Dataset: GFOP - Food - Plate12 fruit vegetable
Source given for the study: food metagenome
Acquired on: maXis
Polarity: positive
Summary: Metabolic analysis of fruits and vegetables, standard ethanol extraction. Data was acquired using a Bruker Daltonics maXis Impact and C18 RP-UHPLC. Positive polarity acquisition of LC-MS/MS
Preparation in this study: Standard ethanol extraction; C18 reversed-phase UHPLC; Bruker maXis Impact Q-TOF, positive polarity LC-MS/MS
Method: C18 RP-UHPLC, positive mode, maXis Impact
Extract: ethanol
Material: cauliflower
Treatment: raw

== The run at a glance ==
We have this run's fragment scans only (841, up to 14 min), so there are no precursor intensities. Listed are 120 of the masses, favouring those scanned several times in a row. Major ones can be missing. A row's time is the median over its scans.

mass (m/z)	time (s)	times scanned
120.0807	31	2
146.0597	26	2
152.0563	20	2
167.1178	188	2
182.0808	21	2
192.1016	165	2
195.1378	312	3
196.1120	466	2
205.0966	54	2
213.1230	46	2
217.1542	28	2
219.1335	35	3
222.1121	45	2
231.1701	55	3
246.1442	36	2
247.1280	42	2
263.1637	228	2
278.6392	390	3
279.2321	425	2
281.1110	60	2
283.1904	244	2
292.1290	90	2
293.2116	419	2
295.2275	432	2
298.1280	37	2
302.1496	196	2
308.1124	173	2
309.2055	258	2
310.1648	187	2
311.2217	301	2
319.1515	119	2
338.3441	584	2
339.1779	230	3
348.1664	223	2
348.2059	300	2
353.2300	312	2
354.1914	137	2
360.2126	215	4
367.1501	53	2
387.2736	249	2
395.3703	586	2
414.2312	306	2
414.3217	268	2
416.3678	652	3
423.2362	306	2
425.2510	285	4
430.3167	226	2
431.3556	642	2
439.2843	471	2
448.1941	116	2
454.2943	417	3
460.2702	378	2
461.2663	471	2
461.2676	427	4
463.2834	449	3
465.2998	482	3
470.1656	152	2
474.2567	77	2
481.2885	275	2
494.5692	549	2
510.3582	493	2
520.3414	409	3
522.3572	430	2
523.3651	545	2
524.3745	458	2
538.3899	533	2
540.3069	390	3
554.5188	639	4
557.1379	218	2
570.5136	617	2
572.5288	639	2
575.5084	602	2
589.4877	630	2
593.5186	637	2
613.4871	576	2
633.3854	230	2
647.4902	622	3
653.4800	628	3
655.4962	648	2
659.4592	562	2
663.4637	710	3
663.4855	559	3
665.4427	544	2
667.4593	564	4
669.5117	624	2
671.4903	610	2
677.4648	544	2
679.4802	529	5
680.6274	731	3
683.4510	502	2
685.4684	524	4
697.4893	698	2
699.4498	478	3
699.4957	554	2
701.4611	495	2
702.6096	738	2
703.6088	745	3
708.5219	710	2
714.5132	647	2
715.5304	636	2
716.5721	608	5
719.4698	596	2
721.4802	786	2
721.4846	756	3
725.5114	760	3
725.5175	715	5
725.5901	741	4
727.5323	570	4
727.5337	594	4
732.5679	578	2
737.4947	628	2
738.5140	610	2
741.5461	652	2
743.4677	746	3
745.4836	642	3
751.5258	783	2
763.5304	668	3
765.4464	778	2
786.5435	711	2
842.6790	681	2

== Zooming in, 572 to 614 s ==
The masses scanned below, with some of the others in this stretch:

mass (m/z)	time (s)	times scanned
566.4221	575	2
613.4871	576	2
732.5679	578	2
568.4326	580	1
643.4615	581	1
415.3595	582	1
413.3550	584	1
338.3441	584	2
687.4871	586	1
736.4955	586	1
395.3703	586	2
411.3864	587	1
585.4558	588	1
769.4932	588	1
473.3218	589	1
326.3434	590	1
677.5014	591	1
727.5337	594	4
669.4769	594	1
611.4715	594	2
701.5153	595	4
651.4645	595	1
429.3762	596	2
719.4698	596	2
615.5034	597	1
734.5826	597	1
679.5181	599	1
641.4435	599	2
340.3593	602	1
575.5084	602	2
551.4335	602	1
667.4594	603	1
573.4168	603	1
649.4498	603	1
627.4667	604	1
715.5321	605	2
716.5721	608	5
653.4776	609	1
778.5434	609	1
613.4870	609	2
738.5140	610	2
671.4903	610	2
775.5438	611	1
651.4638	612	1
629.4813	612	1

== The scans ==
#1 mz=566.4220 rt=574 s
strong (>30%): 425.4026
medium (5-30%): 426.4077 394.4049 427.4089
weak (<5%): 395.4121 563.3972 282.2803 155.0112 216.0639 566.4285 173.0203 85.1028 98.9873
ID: Likely the lipid LPE 24:0 (C29H60NO7P, [M+H]+).
Peak formulas, by exact mass: 425.4026 = C27H53O3+; 394.4049 = C26H52NO+

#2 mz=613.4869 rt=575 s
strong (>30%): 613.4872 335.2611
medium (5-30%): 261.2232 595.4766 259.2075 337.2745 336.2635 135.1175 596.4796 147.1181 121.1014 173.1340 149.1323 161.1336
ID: Ion C39H65O5+, likely [M+H]+ of C39H64O5; structure open. Class: Glycerolipids.
Peak formulas, by exact mass: 613.4872 = precursor; 595.4766 = C39H63O4+ (H2O lost); 337.2745 = C21H37O3+; 335.2611 = C21H35O3+; 261.2232 = C18H29O+; 259.2075 = C18H27O+; 173.1340 = C13H17+; 161.1336 = C12H17+; 149.1323 = C11H17+; 147.1181 = C11H15+; 135.1175 = C10H15+; 121.1014 = C9H13+

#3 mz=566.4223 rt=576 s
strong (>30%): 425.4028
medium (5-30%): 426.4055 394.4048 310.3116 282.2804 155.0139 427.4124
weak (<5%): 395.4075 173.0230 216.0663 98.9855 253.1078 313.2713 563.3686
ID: Likely the lipid LPE 24:0 (C29H60NO7P, [M+H]+).
Peak formulas, by exact mass: 427.4124 = C27H55O3+; 425.4028 = C27H53O3+; 394.4048 = C26H52NO+; 310.3116 = C20H40NO+; 282.2804 = C18H36NO+

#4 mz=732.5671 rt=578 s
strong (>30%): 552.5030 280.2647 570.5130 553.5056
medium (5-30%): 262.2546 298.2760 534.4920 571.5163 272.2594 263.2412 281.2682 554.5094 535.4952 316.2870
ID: Ion C40H78NO10+, likely [M+H]+ of C40H77NO10; structure open. Class: Sphingolipids.
Peak formulas, by exact mass: 570.5130 = C34H68NO5+; 552.5030 = C34H66NO4+; 534.4920 = C34H64NO3+; 316.2870 = C18H38NO3+; 298.2760 = C18H36NO2+; 280.2647 = C18H34NO+; 272.2594 = C16H34NO2+; 262.2546 = C18H32N+

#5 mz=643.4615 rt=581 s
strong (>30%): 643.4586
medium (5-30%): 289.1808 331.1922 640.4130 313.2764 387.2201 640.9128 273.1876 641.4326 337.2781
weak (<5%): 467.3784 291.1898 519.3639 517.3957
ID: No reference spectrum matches. No confident formula.

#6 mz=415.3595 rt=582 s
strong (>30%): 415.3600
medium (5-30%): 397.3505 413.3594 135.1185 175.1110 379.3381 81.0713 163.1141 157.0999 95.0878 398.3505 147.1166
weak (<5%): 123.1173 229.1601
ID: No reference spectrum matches. No confident formula. Mass differences fit H2O to 397.3505, 2 H2O to 379.3381. By mass alone: 123.1173 C9H15+, 81.0713 C6H9+.

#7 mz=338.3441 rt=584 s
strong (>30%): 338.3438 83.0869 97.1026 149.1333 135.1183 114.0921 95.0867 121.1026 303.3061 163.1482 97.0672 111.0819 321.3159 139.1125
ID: Ion C22H44NO+, likely [M+H]+ of C22H43NO; structure open.
Peak formulas, by exact mass: 338.3438 = precursor; 321.3159 = C22H41O+ (NH3 lost); 303.3061 = C22H39+ (H2O + NH3 lost); 163.1482 = C12H19+; 149.1333 = C11H17+; 139.1125 = C9H15O+; 135.1183 = C10H15+; 121.1026 = C9H13+; 114.0921 = C6H12NO+; 111.0819 = C7H11O+; 97.1026 = C7H13+; 95.0867 = C7H11+; 83.0869 = C6H11+

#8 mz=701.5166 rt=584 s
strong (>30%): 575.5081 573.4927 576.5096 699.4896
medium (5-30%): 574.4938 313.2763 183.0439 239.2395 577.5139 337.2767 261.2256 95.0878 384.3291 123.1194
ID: Ion C39H74O8P+, likely [M+H]+ of C39H73O8P; structure open. Class: Glycerophospholipids.
Peak formulas, by exact mass: 575.5081 = C37H67O4+; 573.4927 = C37H65O4+; 337.2767 = C21H37O3+; 313.2763 = C19H37O3+; 183.0439 = C12H7O2+

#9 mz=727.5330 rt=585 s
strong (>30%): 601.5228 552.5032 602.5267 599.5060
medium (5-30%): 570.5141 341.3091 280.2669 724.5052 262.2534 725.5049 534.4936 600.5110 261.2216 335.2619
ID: Ion C41H76O8P+, likely [M+H]+ of C41H75O8P; structure open.
Possible structures for C41H75O8P [M+H]+ (probability): CCC=CCC=CCC=CCCCCCCCC(=O)OC(COC(=O)CCCCCCCCCCCCCCCCC)COP(=O)(O)OCC (0.43); CCCCCC=CCC=CCCCCCCCCCC(=O)OC(COC(=O)CCCCCCCC=CCCCCCC)COP(=O)(O)OCC (0.11); none of these (0.46)
Peak formulas, by exact mass: 601.5228 = C39H69O4+; 599.5060 = C39H67O4+; 261.2216 = C18H29O+

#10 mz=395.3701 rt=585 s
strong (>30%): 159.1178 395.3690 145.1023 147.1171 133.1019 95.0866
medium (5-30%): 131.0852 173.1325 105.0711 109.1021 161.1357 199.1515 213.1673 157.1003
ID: Tentative composition C29H47+. Class: Steroids and steroid derivatives.
Possible structures (probability): Ikshusterol, CCC(CCC(C)C1CCC2C3C(O)C=C4CC(O)CCC4(C)C3CCC12C)C(C)C as [M+H-2H2O]+ (0.19); Stigmast-4-ene-3,6-diol, CCC(CCC(C)C1CCC2C3CC(O)C4=CC(O)CCC4(C)C3CCC12C)C(C)C as [M+H-2H2O]+ (0.04); CCC(CCC(C)C1CCC2C3C=CC4=CC=CCC4(C)C3CCC12C)C(C)C as [M+H]+ (0.04); none of these (0.73)
Peak formulas, by exact mass: 395.3690 = precursor; 173.1325 = C13H17+; 159.1178 = C12H15+; 157.1003 = C12H13+; 147.1171 = C11H15+; 145.1023 = C11H13+; 133.1019 = C10H13+; 131.0852 = C10H11+; 109.1021 = C8H13+; 105.0711 = C8H9+; 95.0866 = C7H11+

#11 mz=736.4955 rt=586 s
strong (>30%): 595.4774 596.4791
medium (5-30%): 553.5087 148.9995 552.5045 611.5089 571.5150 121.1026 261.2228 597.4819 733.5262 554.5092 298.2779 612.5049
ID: Level 3: PE 36:6 | C41H70NO8P | [M+H]+.
Peak formulas, by exact mass: 611.5089 = C40H67O4+; 595.4774 = C39H63O4+; 261.2228 = C18H29O+; 148.9995 = C4H6O4P+; 121.1026 = C9H13+

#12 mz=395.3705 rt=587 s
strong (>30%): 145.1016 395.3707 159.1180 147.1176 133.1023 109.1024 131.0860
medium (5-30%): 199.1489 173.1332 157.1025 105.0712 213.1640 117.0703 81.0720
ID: Tentative composition C29H47+. Class: Steroids and steroid derivatives.
Possible structures (probability): Ikshusterol, CCC(CCC(C)C1CCC2C3C(O)C=C4CC(O)CCC4(C)C3CCC12C)C(C)C as [M+H-2H2O]+ (0.19); Stigmast-4-ene-3,6-diol, CCC(CCC(C)C1CCC2C3CC(O)C4=CC(O)CCC4(C)C3CCC12C)C(C)C as [M+H-2H2O]+ (0.04); CCC(CCC(C)C1CCC2C3C=CC4=CC=CCC4(C)C3CCC12C)C(C)C as [M+H]+ (0.04); none of these (0.73)
Peak formulas, by exact mass: 395.3707 = precursor; 213.1640 = C16H21+; 199.1489 = C15H19+; 173.1332 = C13H17+; 159.1180 = C12H15+; 157.1025 = C12H13+; 147.1176 = C11H15+; 145.1016 = C11H13+; 133.1023 = C10H13+; 131.0860 = C10H11+; 117.0703 = C9H9+; 109.1024 = C8H13+; 105.0712 = C8H9+

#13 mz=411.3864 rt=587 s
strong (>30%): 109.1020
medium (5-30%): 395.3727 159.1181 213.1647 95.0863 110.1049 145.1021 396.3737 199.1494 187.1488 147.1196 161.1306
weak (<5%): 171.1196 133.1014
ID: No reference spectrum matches. Formula candidates: C26H51O3+, score 0.43. By mass alone: 159.1181 C12H15+, 145.1021 C11H13+, 109.1020 C8H13+, 95.0863 C7H11+.

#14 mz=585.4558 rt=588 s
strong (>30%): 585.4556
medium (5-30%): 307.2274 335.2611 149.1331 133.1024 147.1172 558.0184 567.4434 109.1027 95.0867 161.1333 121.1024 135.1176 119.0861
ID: Tentative composition C37H61O5+.
Peak formulas, by exact mass: 585.4556 = precursor; 567.4434 = C37H59O4+ (H2O lost); 335.2611 = C21H35O3+; 307.2274 = C19H31O3+; 161.1333 = C12H17+; 149.1331 = C11H17+; 147.1172 = C11H15+; 135.1176 = C10H15+; 133.1024 = C10H13+; 121.1024 = C9H13+; 119.0861 = C9H11+; 109.1027 = C8H13+; 95.0867 = C7H11+

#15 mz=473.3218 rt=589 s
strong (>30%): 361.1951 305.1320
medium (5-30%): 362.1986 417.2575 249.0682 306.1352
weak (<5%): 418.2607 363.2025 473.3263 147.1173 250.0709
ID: Ion C29H46O3P+, likely [M+H]+ of C29H45O3P; structure open.
Possible structures for C29H45O3P [M+H]+ (probability): CC(C)(C)c1ccc(OP(C)(=O)Oc2ccc(C(C)(C)C)cc2C(C)(C)C)c(C(C)(C)C)c1 (0.25); bis(2,4-ditert-butylphenyl) methyl phosphite, COP(Oc1ccc(C(C)(C)C)cc1C(C)(C)C)Oc1ccc(C(C)(C)C)cc1C(C)(C)C (0.14); Cc1cc(C(C)(C)C)c(OP(O)Oc2ccc(C(C)(C)C)cc2C(C)(C)C)c(C(C)(C)C)c1 (0.11); none of these (0.50)
Peak formulas, by exact mass: 417.2575 = C25H38O3P+ (C4H8 lost); 361.1951 = C21H30O3P+; 305.1320 = C17H22O3P+

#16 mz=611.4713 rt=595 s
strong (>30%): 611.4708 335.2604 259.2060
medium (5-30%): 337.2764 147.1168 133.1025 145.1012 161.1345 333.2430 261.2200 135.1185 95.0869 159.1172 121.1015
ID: Tentative composition C39H63O5+.
Peak formulas, by exact mass: 611.4708 = precursor; 337.2764 = C21H37O3+; 335.2604 = C21H35O3+; 333.2430 = C21H33O3+; 261.2200 = C18H29O+; 259.2060 = C18H27O+; 159.1172 = C12H15+; 147.1168 = C11H15+; 145.1012 = C11H13+; 133.1025 = C10H13+; 121.1015 = C9H13+; 95.0869 = C7H11+

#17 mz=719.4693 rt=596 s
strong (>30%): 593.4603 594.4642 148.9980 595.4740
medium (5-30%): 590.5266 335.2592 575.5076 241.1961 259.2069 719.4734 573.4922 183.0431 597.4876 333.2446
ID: Ion C41H68O8P+, likely [M+H]+ of C41H67O8P; structure open.
Peak formulas, by exact mass: 719.4734 = precursor; 597.4876 = C39H65O4+; 595.4740 = C39H63O4+; 593.4603 = C39H61O4+; 573.4922 = C37H65O4+; 335.2592 = C21H35O3+; 333.2446 = C21H33O3+; 259.2069 = C18H27O+; 241.1961 = C18H25+

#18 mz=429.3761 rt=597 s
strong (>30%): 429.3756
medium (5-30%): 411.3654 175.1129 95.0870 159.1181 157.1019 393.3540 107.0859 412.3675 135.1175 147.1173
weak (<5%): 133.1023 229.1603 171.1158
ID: [M+H]+ of C29H48O2; a weak lead is CCC(CCC(C)C1CCC2C3C(=O)C=C4CC(O)CCC4(C)C3CCC12C)C(C)C or something close to it. Class: Steroids and steroid derivatives.
Possible structures for C29H48O2 [M+H]+ (probability): CCC(CCC(C)C1CCC2C3C(=O)C=C4CC(O)CCC4(C)C3CCC12C)C(C)C (0.24); 6alpha-hydroxystigmast-4-en-3-one, CCC(CCC(C)C1CCC2C3CC(O)C4=CC(=O)CCC4(C)C3CCC12C)C(C)C (0.10); CCC(CCC(C)C1CCC2C3C(C=O)=C4CC(O)CCC4(C)C3CCC12C)C(C)C (0.05); none of these (0.61)
Peak formulas, by exact mass: 429.3756 = precursor; 411.3654 = C29H47O+ (H2O lost); 393.3540 = C29H45+ (2 H2O lost); 229.1603 = C16H21O+; 175.1129 = C12H15O+; 171.1158 = C13H15+; 159.1181 = C12H15+; 157.1019 = C12H13+; 147.1173 = C11H15+; 135.1175 = C10H15+; 133.1023 = C10H13+; 107.0859 = C8H11+

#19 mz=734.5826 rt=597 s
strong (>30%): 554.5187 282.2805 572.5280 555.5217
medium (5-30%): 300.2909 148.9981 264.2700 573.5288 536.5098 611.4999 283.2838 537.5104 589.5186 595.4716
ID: Ion C40H80NO10+, likely [M+H]+ of C40H79NO10; structure open. Class: Sphingolipids.
Peak formulas, by exact mass: 589.5186 = C38H69O4+; 572.5280 = C34H70NO5+; 554.5187 = C34H68NO4+; 300.2909 = C18H38NO2+; 282.2805 = C18H36NO+; 264.2700 = C18H34N+

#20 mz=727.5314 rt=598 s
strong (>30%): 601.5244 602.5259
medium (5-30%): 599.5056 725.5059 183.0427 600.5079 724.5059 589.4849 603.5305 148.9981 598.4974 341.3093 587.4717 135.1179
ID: [M+H]+ of C41H75O8P; a weak lead is CCC=CCC=CCC=CCCCCCCCC(=O)OC(COC(=O)CCCCCCCCCCCCCCCCC)COP(=O)(O)OCC or something close to it.
Peak formulas, by exact mass: 601.5244 = C39H69O4+; 599.5056 = C39H67O4+; 589.4849 = C37H65O5+; 587.4717 = C37H63O5+; 183.0427 = C5H12O5P+; 135.1179 = C10H15+

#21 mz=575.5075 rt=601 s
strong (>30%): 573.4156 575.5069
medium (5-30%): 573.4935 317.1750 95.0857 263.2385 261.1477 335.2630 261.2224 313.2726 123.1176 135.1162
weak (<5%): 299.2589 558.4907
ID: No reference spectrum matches. No confident formula. By mass alone: 123.1176 C9H15+, 95.0857 C7H11+.

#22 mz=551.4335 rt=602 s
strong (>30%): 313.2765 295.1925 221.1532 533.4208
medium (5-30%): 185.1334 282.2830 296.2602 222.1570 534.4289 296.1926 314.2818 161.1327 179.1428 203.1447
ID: Tentative composition C33H59O6+.
Peak formulas, by exact mass: 533.4208 = C33H57O5+ (H2O lost); 313.2765 = C19H37O3+; 295.1925 = C17H27O4+; 221.1532 = C14H21O2+; 203.1447 = C14H19O+; 185.1334 = C14H17+; 179.1428 = C12H19O+; 161.1327 = C12H17+

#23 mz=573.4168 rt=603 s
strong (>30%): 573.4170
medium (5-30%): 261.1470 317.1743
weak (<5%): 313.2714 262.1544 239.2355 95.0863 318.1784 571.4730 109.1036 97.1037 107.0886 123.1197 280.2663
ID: Tentative composition C33H58NaO6+.
Peak formulas, by exact mass: 573.4170 = precursor; 317.1743 = C17H26NaO4+; 239.2355 = C16H31O+; 95.0863 = C7H11+

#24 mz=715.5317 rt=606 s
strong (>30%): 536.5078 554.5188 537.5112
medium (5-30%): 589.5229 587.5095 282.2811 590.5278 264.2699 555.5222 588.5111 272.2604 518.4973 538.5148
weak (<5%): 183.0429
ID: Ion C40H76O8P+, likely [M+H]+ of C40H75O8P; structure open. Class: Glycerophospholipids. A better scan would help confirm this.
Peak formulas, by exact mass: 589.5229 = C38H69O4+

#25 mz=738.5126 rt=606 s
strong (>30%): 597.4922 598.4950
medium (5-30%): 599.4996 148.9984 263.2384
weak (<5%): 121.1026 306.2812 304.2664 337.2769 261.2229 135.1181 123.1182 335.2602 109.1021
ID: Ion C41H73NO8P+, likely [M+H]+ of C41H72NO8P; structure open. Class: Glycerophospholipids.
Peak formulas, by exact mass: 597.4922 = C39H65O4+; 263.2384 = C18H31O+

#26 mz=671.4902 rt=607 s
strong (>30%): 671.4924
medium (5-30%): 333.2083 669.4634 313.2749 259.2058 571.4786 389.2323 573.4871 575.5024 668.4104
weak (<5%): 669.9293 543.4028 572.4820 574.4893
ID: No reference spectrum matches. No confident formula.

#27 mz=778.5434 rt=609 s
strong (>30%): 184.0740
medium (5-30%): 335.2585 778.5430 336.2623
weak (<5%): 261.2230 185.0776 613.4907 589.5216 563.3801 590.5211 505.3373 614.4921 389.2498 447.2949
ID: Tentative composition C44H77NO8P+. Class: Glycerophospholipids.
Peak formulas, by exact mass: 778.5430 = precursor; 335.2585 = C21H35O3+; 261.2230 = C18H29O+; 184.0740 = C5H15NO4P+

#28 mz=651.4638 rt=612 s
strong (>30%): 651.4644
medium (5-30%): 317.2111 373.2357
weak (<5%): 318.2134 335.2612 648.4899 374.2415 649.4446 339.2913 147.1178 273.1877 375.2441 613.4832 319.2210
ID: Ion C39H64NaO6+, likely [M+Na]+ of C39H64O6; structure open.
Peak formulas, by exact mass: 651.4644 = precursor; 339.2913 = C21H39O3+; 335.2612 = C21H35O3+; 147.1178 = C11H15+

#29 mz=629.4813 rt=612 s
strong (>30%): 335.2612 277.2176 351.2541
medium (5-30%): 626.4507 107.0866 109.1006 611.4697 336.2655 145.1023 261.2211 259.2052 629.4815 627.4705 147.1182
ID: Elutes with scan 28, and together they fit one molecule, C39H64O6, as [M+Na]+ there and [M+H]+ here. The ion is then C39H65O6+.
Peak formulas, by exact mass: 629.4815 = precursor; 611.4697 = C39H63O5+ (H2O lost); 351.2541 = C21H35O4+; 335.2612 = C21H35O3+; 277.2176 = C18H29O2+; 261.2211 = C18H29O+; 259.2052 = C18H27O+; 147.1182 = C11H15+; 145.1023 = C11H13+; 109.1006 = C8H13+; 107.0866 = C8H11+

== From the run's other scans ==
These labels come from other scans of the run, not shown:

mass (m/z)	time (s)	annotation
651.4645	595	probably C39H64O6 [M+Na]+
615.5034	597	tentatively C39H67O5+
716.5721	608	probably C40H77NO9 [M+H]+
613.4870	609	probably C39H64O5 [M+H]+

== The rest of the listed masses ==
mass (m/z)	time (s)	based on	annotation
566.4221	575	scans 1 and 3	likely LPE 24:0, C29H60NO7P [M+H]+
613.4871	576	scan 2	probably C39H64O5 [M+H]+
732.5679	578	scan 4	probably C40H77NO10 [M+H]+
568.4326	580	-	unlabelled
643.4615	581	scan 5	unlabelled
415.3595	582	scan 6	unlabelled
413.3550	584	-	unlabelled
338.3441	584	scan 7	probably C22H43NO [M+H]+
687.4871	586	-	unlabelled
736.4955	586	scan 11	PE 36:6, C41H70NO8P [M+H]+
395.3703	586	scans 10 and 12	tentatively C29H47+
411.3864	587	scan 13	unlabelled
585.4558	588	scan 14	tentatively C37H61O5+
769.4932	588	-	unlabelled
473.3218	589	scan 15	probably C29H45O3P [M+H]+
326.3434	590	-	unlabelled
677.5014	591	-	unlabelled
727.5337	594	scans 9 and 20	tentatively CCC=CCC=CCC=CCCCCCCCC(=O)OC(COC(=O)CCCCCCCCCCCCCCCCC)COP(=O)(O)OCC or an isomer, C41H75O8P [M+H]+
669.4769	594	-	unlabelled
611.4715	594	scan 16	tentatively C39H63O5+
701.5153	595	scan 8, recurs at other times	probably C39H73O8P [M+H]+ (perhaps background, or a peak's tail)
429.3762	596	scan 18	tentatively CCC(CCC(C)C1CCC2C3C(=O)C=C4CC(O)CCC4(C)C3CCC12C)C(C)C or an isomer, C29H48O2 [M+H]+
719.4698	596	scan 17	probably C41H67O8P [M+H]+
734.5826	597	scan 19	probably C40H79NO10 [M+H]+
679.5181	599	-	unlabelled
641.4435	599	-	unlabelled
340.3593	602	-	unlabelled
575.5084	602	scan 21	unlabelled
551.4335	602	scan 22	tentatively C33H59O6+
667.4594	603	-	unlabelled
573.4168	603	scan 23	tentatively C33H58NaO6+
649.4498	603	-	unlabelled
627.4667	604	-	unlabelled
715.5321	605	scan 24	probably C40H75O8P [M+H]+
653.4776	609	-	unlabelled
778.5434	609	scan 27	tentatively C44H77NO8P+
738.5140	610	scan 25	probably C41H72NO8P [M+H]+
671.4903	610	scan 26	unlabelled
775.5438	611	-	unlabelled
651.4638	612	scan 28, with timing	probably [M+Na]+ of the molecule that gives 629.4813 (C39H64O6)
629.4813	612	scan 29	probably C39H64O6 [M+H]+

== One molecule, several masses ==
- At 612 s, 2 masses probably come from one molecule, C39H64O6: 629.4813 [M+H]+ and 651.4638 [M+Na]+.